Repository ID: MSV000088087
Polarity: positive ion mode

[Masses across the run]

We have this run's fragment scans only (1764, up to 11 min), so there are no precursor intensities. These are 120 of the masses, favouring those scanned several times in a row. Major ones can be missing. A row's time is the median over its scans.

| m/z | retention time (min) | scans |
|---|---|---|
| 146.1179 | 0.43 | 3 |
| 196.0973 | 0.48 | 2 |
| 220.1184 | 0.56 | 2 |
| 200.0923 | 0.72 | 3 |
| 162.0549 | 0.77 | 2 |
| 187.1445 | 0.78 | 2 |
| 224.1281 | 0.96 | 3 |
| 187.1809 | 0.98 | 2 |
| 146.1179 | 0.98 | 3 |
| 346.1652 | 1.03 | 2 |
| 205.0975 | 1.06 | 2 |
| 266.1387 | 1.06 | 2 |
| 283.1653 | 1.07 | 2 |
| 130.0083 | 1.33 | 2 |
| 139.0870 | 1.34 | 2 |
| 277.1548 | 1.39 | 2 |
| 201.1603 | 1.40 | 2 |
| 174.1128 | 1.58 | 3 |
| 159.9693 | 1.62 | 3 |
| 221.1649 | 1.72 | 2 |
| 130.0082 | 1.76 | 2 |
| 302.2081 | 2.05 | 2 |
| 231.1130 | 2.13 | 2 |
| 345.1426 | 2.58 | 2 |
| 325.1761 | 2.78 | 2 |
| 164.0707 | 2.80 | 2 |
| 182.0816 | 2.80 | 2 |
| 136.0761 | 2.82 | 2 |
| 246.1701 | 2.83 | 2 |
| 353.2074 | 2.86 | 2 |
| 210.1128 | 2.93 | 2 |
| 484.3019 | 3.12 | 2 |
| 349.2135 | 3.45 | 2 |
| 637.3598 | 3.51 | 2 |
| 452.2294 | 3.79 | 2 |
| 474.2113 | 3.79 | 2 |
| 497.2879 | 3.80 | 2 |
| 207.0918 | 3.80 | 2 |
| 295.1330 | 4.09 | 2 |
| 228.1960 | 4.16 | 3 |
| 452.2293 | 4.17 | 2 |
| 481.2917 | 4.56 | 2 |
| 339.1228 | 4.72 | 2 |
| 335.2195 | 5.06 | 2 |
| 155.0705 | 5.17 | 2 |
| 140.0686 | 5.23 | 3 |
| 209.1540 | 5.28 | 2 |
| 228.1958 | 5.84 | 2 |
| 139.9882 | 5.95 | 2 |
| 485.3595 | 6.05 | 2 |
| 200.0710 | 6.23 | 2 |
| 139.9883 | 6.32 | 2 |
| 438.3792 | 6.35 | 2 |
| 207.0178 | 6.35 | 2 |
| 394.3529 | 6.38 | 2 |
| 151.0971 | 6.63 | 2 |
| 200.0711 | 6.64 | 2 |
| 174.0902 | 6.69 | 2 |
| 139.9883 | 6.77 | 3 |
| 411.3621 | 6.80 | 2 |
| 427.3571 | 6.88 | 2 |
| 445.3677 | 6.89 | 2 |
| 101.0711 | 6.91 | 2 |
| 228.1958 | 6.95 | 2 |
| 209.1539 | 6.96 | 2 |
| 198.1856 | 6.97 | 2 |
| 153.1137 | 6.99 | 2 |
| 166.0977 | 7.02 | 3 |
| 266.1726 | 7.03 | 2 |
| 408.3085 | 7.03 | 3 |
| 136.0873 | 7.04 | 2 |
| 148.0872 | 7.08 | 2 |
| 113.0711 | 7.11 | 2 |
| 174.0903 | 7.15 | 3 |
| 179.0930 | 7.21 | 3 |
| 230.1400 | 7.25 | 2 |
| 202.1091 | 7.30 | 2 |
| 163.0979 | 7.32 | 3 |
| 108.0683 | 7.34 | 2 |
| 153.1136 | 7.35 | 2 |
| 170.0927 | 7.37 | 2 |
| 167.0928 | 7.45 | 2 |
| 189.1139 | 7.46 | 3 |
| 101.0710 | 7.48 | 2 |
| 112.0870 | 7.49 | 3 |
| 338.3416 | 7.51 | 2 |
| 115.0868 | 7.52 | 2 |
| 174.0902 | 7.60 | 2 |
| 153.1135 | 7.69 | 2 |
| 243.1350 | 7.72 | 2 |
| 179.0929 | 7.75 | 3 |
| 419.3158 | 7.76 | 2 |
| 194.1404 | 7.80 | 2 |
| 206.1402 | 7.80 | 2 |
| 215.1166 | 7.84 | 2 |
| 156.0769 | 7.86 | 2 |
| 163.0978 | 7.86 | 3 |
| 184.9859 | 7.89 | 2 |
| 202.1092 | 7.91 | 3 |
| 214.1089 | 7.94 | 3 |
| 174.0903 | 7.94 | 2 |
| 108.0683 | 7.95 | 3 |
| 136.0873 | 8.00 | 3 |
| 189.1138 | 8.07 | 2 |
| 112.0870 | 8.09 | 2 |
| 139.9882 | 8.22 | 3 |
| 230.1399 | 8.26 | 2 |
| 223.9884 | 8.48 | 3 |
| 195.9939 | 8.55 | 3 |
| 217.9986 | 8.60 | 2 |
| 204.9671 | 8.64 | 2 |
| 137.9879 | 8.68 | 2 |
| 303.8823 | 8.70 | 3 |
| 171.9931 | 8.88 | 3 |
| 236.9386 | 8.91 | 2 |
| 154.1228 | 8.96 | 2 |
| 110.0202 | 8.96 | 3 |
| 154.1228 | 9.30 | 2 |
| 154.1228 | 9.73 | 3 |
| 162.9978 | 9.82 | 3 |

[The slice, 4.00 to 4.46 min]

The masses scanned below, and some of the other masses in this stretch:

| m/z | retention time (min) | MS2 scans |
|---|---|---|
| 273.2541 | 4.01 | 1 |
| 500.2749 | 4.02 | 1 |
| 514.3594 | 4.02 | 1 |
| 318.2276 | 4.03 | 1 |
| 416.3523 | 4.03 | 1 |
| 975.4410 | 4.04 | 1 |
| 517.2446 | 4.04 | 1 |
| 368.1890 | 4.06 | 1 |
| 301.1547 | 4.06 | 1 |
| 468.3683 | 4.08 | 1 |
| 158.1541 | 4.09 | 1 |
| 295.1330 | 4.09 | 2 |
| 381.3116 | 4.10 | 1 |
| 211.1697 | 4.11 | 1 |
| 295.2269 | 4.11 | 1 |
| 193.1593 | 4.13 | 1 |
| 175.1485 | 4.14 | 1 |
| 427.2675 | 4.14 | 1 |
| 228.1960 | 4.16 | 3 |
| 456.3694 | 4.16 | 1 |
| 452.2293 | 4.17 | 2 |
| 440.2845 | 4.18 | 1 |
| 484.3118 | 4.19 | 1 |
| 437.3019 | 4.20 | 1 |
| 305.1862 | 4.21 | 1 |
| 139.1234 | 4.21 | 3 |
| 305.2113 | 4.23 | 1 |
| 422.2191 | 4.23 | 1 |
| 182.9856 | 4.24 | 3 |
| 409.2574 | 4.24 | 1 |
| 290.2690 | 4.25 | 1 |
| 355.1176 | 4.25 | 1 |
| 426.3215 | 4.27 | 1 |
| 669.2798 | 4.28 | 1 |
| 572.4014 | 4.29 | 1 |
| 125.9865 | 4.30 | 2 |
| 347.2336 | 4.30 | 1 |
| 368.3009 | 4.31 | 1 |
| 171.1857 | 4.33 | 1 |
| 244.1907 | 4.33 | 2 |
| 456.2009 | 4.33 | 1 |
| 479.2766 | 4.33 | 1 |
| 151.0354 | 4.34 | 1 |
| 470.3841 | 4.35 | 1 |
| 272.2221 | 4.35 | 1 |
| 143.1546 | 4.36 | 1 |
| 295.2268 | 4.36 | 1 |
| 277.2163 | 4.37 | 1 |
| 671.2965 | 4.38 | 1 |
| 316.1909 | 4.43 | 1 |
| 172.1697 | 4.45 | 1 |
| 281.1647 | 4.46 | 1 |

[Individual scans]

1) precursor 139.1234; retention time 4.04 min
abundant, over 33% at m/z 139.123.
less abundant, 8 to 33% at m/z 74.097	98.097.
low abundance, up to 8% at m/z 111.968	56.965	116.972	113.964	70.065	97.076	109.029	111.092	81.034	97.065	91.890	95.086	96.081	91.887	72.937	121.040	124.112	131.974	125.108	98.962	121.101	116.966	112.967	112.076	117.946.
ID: Tentative composition C8H15N2+. The call may need more than this one scan. (p = 0.73).
Assigned peaks: 70.065 C4H8N+ (C4H7N lost) | 74.097 C4H12N+ (C4H3N lost) | 95.086 C7H11+ (CH4N2 lost) | 96.081 C6H10N+ (C2H5N lost) | 97.076 C5H9N2+ (C3H6 lost) | 98.097 C6H12N+ (C2H3N lost) | 111.092 C6H11N2+ (C2H4 lost) | 125.108 C7H13N2+ (CH2 lost) | 139.123 precursor

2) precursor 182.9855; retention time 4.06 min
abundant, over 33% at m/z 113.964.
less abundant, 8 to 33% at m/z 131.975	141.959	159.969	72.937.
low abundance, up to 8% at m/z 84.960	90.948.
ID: Reads as inorganic or metal-containing ion. (p = 0.80)

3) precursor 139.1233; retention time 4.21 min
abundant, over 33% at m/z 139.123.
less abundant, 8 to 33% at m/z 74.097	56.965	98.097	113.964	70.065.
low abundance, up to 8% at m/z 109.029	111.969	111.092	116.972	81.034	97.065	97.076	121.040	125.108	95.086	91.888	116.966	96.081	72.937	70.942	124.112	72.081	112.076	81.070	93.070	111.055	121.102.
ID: Tentative composition C8H15N2+. The call may need more than this one scan. (p = 0.73).
Assigned peaks: 70.065 C4H8N+ (C4H7N lost) | 72.081 C4H10N+ (C4H5N lost) | 74.097 C4H12N+ (C4H3N lost) | 81.070 C6H9+ (C2H6N2 lost) | 93.070 C7H9+ (CH6N2 lost) | 95.086 C7H11+ (CH4N2 lost) | 96.081 C6H10N+ (C2H5N lost) | 97.076 C5H9N2+ (C3H6 lost) | 98.097 C6H12N+ (C2H3N lost) | 111.092 C6H11N2+ (C2H4 lost) | 125.108 C7H13N2+ (CH2 lost) | 139.123 precursor

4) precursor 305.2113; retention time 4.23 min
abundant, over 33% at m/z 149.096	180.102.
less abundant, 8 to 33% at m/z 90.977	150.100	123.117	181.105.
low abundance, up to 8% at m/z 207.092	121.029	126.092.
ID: Likely formula C19H28O3 ([M+H]+, ion C19H29O3+). (p = 0.94).
Chance of each structure for C19H28O3 [M+H]+: Cc1cc(C)c2c(c1C)OC(C)(CCCC(C)C(=O)O)CC2 (in silico), p=0.15 | none of these, p=0.85
Assigned peaks: 121.029 C7H5O2+ | 123.117 C9H15+ | 149.096 C10H13O+

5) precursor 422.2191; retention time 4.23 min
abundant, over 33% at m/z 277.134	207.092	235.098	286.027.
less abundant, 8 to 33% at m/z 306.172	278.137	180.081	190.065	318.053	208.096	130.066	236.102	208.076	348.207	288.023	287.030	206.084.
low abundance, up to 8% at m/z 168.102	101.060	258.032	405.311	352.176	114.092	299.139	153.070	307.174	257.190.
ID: Likely formula C23H27N5O3 ([M+H]+, ion C23H28N5O3+). (p = 0.74).
Chance of each structure for C23H27N5O3 [M+H]+: CCCC(=O)N(Cc1ccc(-c2ccccc2-c2nn[nH]n2)cc1)C(C(=O)O)C(C)C, p=0.39 | CCCCN(Cc1ccc(-c2ccccc2-c2nn[nH]n2)cc1)C(=O)C(CC)C(=O)O, p=0.04 | CCC(=O)N(Cc1ccc(-c2ccccc2-c2nn[nH]n2)cc1)C(C(=O)OC)C(C)C (in silico), p=0.04 | none of these, p=0.53
Assigned peaks: 101.060 C5H9O2+ | 114.092 C6H12NO+ | 130.066 C9H8N+ | 153.070 C12H9+ | 168.102 C9H14NO2+ | 180.081 C13H10N+ | 190.065 C14H8N+ | 207.092 C14H11N2+ | 208.076 C14H10NO+ | 235.098 C14H11N4+ | 257.190 C18H25O+ | 277.134 C18H17N2O+ | 299.139 C17H19N2O3+ | 306.172 C18H20N5+ | 348.207 C22H26N3O+ (CH2N2O2 lost) | 352.176 C19H22N5O2+ (C4H6O lost)

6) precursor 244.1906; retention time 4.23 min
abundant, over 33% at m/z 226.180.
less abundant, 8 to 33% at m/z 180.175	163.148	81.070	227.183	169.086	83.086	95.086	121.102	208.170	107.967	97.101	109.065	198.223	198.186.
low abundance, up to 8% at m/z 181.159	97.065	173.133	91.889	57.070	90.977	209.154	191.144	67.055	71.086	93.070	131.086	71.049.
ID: Likely formula C13H25NO3 ([M+H]+, ion C13H26NO3+). (p = 0.94). Class: Fatty Acyls.
Chance of each structure for C13H25NO3 [M+H]+: 13-amino-13-oxotridecanoic acid, NC(=O)CCCCCCCCCCCC(=O)O (in silico), p=0.21 | none of these, p=0.79
Assigned peaks: 57.070 C4H9+ | 67.055 C5H7+ | 71.049 C4H7O+ | 71.086 C5H11+ | 81.070 C6H9+ | 83.086 C6H11+ | 93.070 C7H9+ | 95.086 C7H11+ | 97.065 C6H9O+ | 97.101 C7H13+ | 109.065 C7H9O+ | 121.102 C9H13+ | 131.086 C10H11+ | 163.148 C12H19+ | 173.133 C13H17+ | 180.175 C12H22N+ (CH2O2 + H2O lost) | 181.159 C12H21O+ (CH5NO2 lost) | 191.144 C13H19O+ (2 H2O + NH3 lost) | 198.186 C12H24NO+ (CH2O2 lost) | 208.170 C13H22NO+ (2 H2O lost) | 209.154 C13H21O2+ (H2O + NH3 lost) | 226.180 C13H24NO2+ (H2O lost)

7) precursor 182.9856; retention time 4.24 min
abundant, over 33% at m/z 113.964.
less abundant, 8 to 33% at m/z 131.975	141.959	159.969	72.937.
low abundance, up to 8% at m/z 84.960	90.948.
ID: Reads as inorganic or metal-containing ion. (p = 0.80)

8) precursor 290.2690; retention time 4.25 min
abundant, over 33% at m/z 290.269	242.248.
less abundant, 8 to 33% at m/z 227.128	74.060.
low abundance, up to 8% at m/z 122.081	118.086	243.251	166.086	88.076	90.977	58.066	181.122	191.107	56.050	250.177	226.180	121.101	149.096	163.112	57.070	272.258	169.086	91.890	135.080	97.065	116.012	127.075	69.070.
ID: Ion formula C16H36NO3+; adduct and structure open. (p = 0.94).
Chance of each structure: 16-hydroxypalmitic acid, O=C(O)CCCCCCCCCCCCCCCO as [M+NH4]+, p=0.07 | N,N-bis(2-hydroxyethyl)dodecan-1-amine oxide, CCCCCCCCCCCC[N+]([O-])(CCO)CCO as [M+H]+, p=0.03 | none of these, p=0.90
Assigned peaks: 56.050 C3H6N+ | 57.070 C4H9+ | 58.066 C3H8N+ | 69.070 C5H9+ | 74.060 C3H8NO+ | 88.076 C4H10NO+ | 97.065 C6H9O+ | 118.086 C5H12NO2+ | 121.101 C9H13+ | 122.081 C4H12NO3+ | 127.075 C7H11O2+ | 242.248 C15H32NO+ (CH4O2 lost) | 272.258 C16H34NO2+ (H2O lost) | 290.269 precursor

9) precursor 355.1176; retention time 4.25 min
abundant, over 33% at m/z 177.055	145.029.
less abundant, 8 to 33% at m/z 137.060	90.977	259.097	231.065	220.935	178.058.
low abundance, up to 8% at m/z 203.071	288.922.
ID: Likely formula C20H18O6 ([M+H]+, ion C20H19O6+). (p = 0.85).
Chance of each structure for C20H18O6 [M+H]+: COc1cc(C=CC(=O)C(=C=O)Cc2ccc(O)c(OC)c2)ccc1O, p=0.13 | COc1cc(C=CC(=O)CC(=O)C=Cc2ccc(O)c(O)c2)ccc1O, p=0.07 | 1,6-bis(4-hydroxy-3-methoxyphenyl)hexa-1,5-diene-3,4-dione, COc1cc(C=CC(=O)C(=O)C=Cc2ccc(O)c(OC)c2)ccc1O, p=0.04 | none of these, p=0.76
Assigned peaks: 137.060 C8H9O2+ | 145.029 C9H5O2+ | 177.055 C10H9O3+ | 203.071 C12H11O3+ | 231.065 C13H11O4+ | 259.097 C15H15O4+ (C5H4O2 lost)

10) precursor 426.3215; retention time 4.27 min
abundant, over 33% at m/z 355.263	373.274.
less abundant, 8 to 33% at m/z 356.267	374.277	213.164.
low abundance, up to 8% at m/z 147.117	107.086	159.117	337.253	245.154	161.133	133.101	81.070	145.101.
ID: [M+NH4]+, C24H40O5, CC(CCC(=O)O)C1CCC2C3C(O)CC4CC(O)CCC4(C)C3CC(O)C12C, cholic acid [level 2].
Assigned peaks: 81.070 C6H9+ | 107.086 C8H11+ | 133.101 C10H13+ | 145.101 C11H13+ | 147.117 C11H15+ | 159.117 C12H15+ | 161.133 C12H17+ | 213.164 C16H21+ | 337.253 C24H33O+ | 355.263 C24H35O2+ | 373.274 C24H37O3+ (2 H2O + NH3 lost)

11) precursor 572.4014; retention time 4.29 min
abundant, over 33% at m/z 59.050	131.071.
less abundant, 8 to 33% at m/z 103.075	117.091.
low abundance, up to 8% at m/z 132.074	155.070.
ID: Likely formula C27H54O11 ([M+NH4]+, ion C27H58NO11+). (p = 0.97).
Chance of each structure for C27H54O11 [M+NH4]+: CC(O)COC(C)COC(C)COC(C)COC(C)COC(C)COC(C)COC(C)COC(C)C(=O)O (in silico), p=0.10 | CC(O)COC(C)COC(C)COC(C)C(=O)OC(C)COC(C)COC(C)COC(C)COC(C)CO, p=0.08 | CC(O)COC(C)COC(C)COC(C)COC(C)COC(C)COC(C)COC(C)COCCC(=O)O, p=0.07 | none of these, p=0.75
Assigned peaks: 59.050 C3H7O+ | 103.075 C5H11O2+ | 117.091 C6H13O2+ | 131.071 C6H11O3+ | 155.070 C8H11O3+

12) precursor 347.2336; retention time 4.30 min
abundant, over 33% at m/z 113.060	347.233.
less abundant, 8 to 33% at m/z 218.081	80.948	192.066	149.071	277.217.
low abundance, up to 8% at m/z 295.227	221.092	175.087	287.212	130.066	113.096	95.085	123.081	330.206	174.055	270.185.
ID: Ion formula C20H31N2O3+; adduct and structure open. (p = 0.97).
Assigned peaks: 95.085 C7H11+ | 113.060 C6H9O2+ | 113.096 C7H13O+ | 123.081 C8H11O+ | 130.066 C9H8N+ | 149.071 C8H9N2O+ | 174.055 C10H8NO2+ | 175.087 C10H11N2O+ | 192.066 C10H10NO3+ | 218.081 C12H12NO3+ | 221.092 C11H13N2O3+ | 270.185 C18H24NO+ (C2H7NO2 lost) | 277.217 C18H29O2+ (C2H2N2O lost) | 287.212 C18H27N2O+ (C2H4O2 lost) | 330.206 C20H28NO3+ (NH3 lost) | 347.233 precursor

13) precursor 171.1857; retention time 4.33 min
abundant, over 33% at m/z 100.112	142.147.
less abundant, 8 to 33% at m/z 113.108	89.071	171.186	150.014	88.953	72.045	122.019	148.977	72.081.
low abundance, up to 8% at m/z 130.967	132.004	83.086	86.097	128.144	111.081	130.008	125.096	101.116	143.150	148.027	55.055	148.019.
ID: Likely formula C10H22N2 ([M+H]+, ion C10H23N2+). (p = 0.84).
Assigned peaks: 55.055 C4H7+ | 72.081 C4H10N+ (C6H13N lost) | 83.086 C6H11+ (C4H12N2 lost) | 86.097 C5H12N+ (C5H11N lost) | 100.112 C6H14N+ (C4H9N lost) | 113.108 C6H13N2+ (C4H10 lost) | 128.144 C8H18N+ (C2H5N lost) | 171.186 precursor

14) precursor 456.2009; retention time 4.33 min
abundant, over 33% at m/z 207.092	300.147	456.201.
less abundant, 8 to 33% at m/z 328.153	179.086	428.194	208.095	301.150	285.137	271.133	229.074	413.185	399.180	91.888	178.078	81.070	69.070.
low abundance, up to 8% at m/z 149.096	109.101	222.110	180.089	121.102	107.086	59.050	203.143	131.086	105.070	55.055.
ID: Likely formula C24H27N5O3 ([M+Na]+, ion C24H27N5NaO3+). (p = 0.98).
Chance of each structure for C24H27N5O3 [M+Na]+: CCC=CC(=O)N(Cc1ccc(-c2ccccc2-c2nn[nH]n2)cc1)C(C(=O)O)C(C)C, p=0.32 | none of these, p=0.68
Assigned peaks: 55.055 C4H7+ | 59.050 C3H7O+ | 69.070 C5H9+ | 81.070 C6H9+ | 105.070 C8H9+ | 107.086 C8H11+ | 109.101 C8H13+ | 121.102 C9H13+ | 131.086 C10H11+ | 149.096 C10H13O+ | 178.078 C14H10+• | 179.086 C14H11+ | 203.143 C14H19O+ | 207.092 C14H11N2+ | 222.110 C10H17NNaO3+ | 229.074 C14H10N2Na+ | 271.133 C17H19O3+ | 285.137 C18H18N2Na+ | 328.153 C18H19N5Na+ | 399.180 C22H24N4NaO2+ (C2H3NO lost) | 456.201 precursor

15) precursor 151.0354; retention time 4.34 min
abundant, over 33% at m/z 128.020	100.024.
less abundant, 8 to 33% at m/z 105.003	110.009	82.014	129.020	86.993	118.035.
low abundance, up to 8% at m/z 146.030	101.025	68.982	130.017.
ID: Likely magnesium adduct ion: MgC5H7N2O2+. (p = 0.79)

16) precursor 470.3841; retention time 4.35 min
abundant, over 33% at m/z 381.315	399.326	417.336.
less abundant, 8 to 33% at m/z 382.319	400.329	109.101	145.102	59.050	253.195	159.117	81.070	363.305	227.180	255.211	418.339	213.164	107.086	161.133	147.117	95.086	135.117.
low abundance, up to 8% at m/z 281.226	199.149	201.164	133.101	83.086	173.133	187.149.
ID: Likely formula C27H48O5 ([M+NH4]+, ion C27H52NO5+). (p = 0.99). Class: Steroids and steroid derivatives.
Chance of each structure for C27H48O5 [M+NH4]+: 5beta-Bufol, CC(CCCC(C)(O)CO)C1CCC2C3C(O)CC4CC(O)CCC4(C)C3CC(O)C12C, p=0.14 | 5b-Cholestane-3a,7a,12a,24,25-pentol, CC(CCC(O)C(C)(C)O)C1CCC2C3C(O)CC4CC(O)CCC4(C)C3CC(O)C12C, p=0.08 | 5b-Cholestane-3a,7a,12a,23R,25-pentol, CC(CC(O)CC(C)(C)O)C1CCC2C3C(O)CC4CC(O)CCC4(C)C3CC(O)C12C, p=0.05 | 5beta-cholestane-3alpha,7alpha,12alpha,24,26-pentol, CC(CO)C(O)CCC(C)C1CCC2C3C(O)CC4CC(O)CCC4(C)C3CC(O)C12C, p=0.04 | none of these, p=0.69
Assigned peaks: 59.050 C3H7O+ | 81.070 C6H9+ | 83.086 C6H11+ | 95.086 C7H11+ | 107.086 C8H11+ | 109.101 C8H13+ | 133.101 C10H13+ | 135.117 C10H15+ | 145.102 C11H13+ | 147.117 C11H15+ | 159.117 C12H15+ | 161.133 C12H17+ | 173.133 C13H17+ | 187.149 C14H19+ | 199.149 C15H19+ | 201.164 C15H21+ | 213.164 C16H21+ | 227.180 C17H23+ | 253.195 C19H25+ | 255.211 C19H27+ | 381.315 C27H41O+ | 399.326 C27H43O2+ | 417.336 C27H45O3+ (2 H2O + NH3 lost)

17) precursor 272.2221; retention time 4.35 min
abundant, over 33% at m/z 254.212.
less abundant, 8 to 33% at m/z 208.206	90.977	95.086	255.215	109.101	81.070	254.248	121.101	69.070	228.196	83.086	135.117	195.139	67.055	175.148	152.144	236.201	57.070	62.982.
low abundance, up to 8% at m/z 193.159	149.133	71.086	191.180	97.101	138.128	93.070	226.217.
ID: Likely formula C15H29NO3 ([M+H]+, ion C15H30NO3+). (p = 0.81).
Assigned peaks: 57.070 C4H9+ | 67.055 C5H7+ | 69.070 C5H9+ | 71.086 C5H11+ | 81.070 C6H9+ | 83.086 C6H11+ | 93.070 C7H9+ | 95.086 C7H11+ | 97.101 C7H13+ | 109.101 C8H13+ | 121.101 C9H13+ | 135.117 C10H15+ | 138.128 C9H16N+ | 149.133 C11H17+ | 152.144 C10H18N+ | 175.148 C13H19+ | 191.180 C14H23+ | 193.159 C13H21O+ | 195.139 C12H19O2+ | 208.206 C14H26N+ (CH2O2 + H2O lost) | 226.217 C14H28NO+ (CH2O2 lost) | 228.196 C13H26NO2+ (C2H4O lost) | 236.201 C15H26NO+ (2 H2O lost) | 254.212 C15H28NO2+ (H2O lost)

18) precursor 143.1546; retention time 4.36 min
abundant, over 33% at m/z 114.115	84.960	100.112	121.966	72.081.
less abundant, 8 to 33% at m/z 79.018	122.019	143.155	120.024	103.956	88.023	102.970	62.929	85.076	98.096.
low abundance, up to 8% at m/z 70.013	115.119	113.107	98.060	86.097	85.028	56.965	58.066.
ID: Likely formula C8H18N2 ([M+H]+, ion C8H19N2+). Much of the strong signal is not assigned to this ion.

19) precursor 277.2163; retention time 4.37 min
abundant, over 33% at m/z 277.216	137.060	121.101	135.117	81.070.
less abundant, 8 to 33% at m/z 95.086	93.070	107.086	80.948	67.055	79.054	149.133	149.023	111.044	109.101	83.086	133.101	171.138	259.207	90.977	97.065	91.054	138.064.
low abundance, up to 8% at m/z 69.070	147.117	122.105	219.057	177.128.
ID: Ion formula C18H29O2+; adduct and structure open. (p = 1.00). Class: Fatty Acyls.
Assigned peaks: 67.055 C5H7+ | 69.070 C5H9+ | 79.054 C6H7+ | 81.070 C6H9+ | 83.086 C6H11+ | 91.054 C7H7+ | 93.070 C7H9+ | 95.086 C7H11+ | 97.065 C6H9O+ | 107.086 C8H11+ | 109.101 C8H13+ | 111.044 C6H7O2+ | 121.101 C9H13+ | 133.101 C10H13+ | 135.117 C10H15+ | 137.060 C8H9O2+ | 147.117 C11H15+ | 149.133 C11H17+ | 171.138 C10H19O2+ | 177.128 C12H17O+ | 259.207 C18H27O+ (H2O lost) | 277.216 precursor

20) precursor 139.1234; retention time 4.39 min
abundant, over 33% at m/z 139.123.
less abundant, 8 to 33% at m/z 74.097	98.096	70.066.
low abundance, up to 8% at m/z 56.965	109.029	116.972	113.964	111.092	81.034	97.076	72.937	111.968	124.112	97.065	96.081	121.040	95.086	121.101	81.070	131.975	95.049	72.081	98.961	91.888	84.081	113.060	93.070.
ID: Tentative composition C8H15N2+. The call may need more than this one scan. (p = 0.73).
Assigned peaks: 70.066 C4H8N+ (C4H7N lost) | 72.081 C4H10N+ (C4H5N lost) | 74.097 C4H12N+ (C4H3N lost) | 81.070 C6H9+ (C2H6N2 lost) | 84.081 C5H10N+ (C3H5N lost) | 93.070 C7H9+ (CH6N2 lost) | 95.086 C7H11+ (CH4N2 lost) | 96.081 C6H10N+ (C2H5N lost) | 97.076 C5H9N2+ (C3H6 lost) | 98.096 C6H12N+ (C2H3N lost) | 111.092 C6H11N2+ (C2H4 lost) | 139.123 precursor

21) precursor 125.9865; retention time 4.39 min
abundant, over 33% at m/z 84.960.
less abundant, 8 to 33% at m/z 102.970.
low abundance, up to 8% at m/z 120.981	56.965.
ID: Likely calcium adduct ion: CaC3H4NO2+. (p = 0.65)

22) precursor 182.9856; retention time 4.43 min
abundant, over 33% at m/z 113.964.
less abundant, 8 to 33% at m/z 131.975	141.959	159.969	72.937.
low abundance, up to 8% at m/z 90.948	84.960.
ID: Reads as inorganic or metal-containing ion. (p = 0.80)

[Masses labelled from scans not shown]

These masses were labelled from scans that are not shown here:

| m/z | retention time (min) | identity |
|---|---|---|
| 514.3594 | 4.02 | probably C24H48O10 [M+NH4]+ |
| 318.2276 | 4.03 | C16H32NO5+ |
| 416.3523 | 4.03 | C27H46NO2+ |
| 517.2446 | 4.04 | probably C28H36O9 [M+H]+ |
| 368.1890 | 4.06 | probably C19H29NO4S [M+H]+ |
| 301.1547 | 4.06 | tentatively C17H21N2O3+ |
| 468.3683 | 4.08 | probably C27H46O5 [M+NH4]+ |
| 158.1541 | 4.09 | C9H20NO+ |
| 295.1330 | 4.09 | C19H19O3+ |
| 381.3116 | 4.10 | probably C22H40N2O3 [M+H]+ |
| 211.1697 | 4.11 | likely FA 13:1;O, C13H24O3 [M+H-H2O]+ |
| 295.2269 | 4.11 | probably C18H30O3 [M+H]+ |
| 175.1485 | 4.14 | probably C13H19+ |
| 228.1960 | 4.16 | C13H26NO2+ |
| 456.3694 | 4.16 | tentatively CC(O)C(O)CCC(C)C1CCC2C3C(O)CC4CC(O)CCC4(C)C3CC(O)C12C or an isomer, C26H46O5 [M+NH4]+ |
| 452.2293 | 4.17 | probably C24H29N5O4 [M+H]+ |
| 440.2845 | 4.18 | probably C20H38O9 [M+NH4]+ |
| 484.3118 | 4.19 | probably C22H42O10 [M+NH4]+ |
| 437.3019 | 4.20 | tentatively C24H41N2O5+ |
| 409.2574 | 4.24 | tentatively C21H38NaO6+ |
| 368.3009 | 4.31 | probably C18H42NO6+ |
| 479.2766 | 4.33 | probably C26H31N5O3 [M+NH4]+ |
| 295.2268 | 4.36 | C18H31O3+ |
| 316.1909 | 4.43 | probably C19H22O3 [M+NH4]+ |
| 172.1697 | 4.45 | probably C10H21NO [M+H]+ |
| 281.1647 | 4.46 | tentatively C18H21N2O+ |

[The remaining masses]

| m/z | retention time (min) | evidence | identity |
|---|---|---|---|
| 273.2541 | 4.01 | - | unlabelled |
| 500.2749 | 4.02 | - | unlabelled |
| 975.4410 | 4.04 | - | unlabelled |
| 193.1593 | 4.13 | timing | probably [M+H-2H2O]+ of the molecule that gives 211.1697 (likely FA 13:1;O) |
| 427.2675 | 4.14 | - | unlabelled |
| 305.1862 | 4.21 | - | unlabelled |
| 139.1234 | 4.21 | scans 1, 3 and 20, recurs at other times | tentatively C8H15N2+ (perhaps background, or a peak's tail) |
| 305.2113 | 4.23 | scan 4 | probably C19H28O3 [M+H]+ |
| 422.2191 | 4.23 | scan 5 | probably C23H27N5O3 [M+H]+ |
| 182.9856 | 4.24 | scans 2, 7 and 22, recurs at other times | probably an inorganic or metal-containing ion (perhaps background, or a peak's tail) |
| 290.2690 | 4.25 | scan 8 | C16H36NO3+ |
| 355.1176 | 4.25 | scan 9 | probably C20H18O6 [M+H]+ |
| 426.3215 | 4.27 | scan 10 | putatively cholic acid, C24H40O5 [M+NH4]+ |
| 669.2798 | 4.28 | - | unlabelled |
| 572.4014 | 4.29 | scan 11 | probably C27H54O11 [M+NH4]+ |
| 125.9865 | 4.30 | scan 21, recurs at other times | probably a calcium adduct ion (perhaps background, or a peak's tail) |
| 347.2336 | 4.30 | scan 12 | C20H31N2O3+ |
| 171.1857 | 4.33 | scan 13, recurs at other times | probably C10H22N2 [M+H]+ (perhaps background, or a peak's tail) |
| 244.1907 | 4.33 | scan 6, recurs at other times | probably C13H25NO3 [M+H]+ (perhaps background, or a peak's tail) |
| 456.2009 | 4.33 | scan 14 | probably C24H27N5O3 [M+Na]+ |
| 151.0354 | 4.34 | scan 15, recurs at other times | probably a magnesium adduct ion (perhaps background, or a peak's tail) |
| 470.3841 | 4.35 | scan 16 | probably C27H48O5 [M+NH4]+ |
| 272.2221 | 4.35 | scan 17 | probably C15H29NO3 [M+H]+ |
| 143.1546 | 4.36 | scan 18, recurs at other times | probably C8H18N2 [M+H]+ (the spectrum may be mixed) (perhaps background, or a peak's tail) |
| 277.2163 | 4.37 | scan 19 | C18H29O2+ |
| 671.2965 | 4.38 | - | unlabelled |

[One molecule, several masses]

- At 4.11 min, 2 masses probably come from one molecule, likely FA 13:1;O (C13H24O3): 211.1697 [M+H-H2O]+ and 193.1593 [M+H-2H2O]+.